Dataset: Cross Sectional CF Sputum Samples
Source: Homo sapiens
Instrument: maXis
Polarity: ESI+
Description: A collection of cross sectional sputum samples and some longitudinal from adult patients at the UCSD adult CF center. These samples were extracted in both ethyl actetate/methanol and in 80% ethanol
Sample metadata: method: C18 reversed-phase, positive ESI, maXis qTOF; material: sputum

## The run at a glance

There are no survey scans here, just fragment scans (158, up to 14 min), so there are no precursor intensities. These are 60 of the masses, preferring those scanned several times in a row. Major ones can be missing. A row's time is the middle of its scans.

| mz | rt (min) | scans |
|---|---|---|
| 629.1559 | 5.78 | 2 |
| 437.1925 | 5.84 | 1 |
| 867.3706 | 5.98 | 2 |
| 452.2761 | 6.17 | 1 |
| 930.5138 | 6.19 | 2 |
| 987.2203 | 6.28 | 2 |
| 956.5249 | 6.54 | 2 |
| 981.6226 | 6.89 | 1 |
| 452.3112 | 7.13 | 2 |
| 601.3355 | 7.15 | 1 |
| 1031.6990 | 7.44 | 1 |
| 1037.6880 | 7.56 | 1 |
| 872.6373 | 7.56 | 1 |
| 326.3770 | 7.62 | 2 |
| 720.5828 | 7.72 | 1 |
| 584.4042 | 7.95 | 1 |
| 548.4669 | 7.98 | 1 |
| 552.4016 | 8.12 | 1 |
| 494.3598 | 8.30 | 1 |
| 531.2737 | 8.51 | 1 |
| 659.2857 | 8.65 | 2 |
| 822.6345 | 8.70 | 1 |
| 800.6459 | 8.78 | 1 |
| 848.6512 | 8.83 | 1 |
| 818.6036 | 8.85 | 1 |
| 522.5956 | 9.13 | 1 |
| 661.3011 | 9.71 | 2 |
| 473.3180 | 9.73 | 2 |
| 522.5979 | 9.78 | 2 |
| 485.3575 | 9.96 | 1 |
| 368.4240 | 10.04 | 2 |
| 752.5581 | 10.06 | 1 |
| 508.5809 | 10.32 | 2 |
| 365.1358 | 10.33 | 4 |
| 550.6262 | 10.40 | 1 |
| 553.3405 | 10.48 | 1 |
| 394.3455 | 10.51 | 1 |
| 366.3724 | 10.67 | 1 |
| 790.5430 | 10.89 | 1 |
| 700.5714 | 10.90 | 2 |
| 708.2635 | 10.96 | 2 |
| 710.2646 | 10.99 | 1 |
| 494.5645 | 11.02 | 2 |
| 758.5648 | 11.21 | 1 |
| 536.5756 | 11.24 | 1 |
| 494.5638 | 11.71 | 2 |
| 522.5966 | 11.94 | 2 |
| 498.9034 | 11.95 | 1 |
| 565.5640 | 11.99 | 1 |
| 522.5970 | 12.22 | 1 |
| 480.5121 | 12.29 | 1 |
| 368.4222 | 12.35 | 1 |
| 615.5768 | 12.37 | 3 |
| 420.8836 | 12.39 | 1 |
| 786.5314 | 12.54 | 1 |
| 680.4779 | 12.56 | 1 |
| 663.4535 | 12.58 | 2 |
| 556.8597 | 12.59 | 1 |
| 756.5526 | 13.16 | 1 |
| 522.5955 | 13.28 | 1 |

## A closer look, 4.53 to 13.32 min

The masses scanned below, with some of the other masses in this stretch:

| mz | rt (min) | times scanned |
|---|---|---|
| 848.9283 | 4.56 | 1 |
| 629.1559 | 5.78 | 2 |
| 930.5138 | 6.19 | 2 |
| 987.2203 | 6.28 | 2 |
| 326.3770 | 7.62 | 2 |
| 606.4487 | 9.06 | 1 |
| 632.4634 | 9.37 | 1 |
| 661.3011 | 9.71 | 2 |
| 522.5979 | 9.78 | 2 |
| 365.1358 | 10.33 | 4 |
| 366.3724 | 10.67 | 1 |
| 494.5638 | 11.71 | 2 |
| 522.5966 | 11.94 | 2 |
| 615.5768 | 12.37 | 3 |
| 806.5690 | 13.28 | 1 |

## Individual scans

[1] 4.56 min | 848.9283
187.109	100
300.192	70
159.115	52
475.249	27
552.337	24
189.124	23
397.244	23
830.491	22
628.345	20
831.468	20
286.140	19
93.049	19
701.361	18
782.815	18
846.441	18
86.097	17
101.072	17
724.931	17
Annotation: Fragments with one fitting formula: 101.072 C4H9N2O+, 86.097 C5H12N+. Formula: undetermined. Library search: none.

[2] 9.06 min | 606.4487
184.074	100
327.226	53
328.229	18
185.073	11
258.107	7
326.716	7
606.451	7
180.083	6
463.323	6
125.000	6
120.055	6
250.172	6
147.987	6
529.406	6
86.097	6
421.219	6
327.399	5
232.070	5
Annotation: Probably PC O-24:1, C32H64NO7P, as [M+H]+.
Peak formulas, by exact mass: 606.451: C32H65NO7P+ precursor | 125.000: C2H6O4P+ | 86.097: C5H12N+

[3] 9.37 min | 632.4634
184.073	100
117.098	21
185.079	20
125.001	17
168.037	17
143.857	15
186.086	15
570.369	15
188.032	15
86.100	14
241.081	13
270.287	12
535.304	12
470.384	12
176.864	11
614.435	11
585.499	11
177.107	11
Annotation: Probably PC O-26:2, C34H66NO7P, as [M+H]+.

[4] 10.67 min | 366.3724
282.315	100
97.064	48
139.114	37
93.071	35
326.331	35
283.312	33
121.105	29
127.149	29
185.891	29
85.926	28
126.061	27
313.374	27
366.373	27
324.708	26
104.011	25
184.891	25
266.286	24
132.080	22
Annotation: Tentative composition C24H48NO+. Some main peaks are unassigned, so the spectrum may be mixed.

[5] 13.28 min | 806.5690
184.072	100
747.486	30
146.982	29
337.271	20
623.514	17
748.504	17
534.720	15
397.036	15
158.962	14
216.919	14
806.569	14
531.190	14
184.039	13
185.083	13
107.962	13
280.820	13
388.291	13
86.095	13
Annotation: C46H81NO8P+; most likely C46H80NO8P as [M+H]+. No structure assigned.

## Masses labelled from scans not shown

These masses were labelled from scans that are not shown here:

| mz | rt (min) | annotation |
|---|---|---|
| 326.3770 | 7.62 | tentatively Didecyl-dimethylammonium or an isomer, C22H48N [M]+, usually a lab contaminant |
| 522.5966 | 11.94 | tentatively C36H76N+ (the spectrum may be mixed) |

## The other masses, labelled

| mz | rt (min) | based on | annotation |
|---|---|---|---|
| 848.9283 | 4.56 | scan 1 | not assigned |
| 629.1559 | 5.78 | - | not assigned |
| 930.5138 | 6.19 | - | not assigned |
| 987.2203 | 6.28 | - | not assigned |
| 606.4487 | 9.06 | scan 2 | likely PC O-24:1, C32H64NO7P [M+H]+ |
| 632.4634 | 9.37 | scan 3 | likely PC O-26:2, C34H66NO7P [M+H]+ |
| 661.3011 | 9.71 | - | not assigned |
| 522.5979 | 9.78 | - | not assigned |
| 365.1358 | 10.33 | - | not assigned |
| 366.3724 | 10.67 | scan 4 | tentatively C24H48NO+ (the spectrum may be mixed) |
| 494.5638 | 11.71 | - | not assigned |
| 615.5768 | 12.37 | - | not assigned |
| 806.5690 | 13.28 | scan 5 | probably C46H80NO8P [M+H]+ |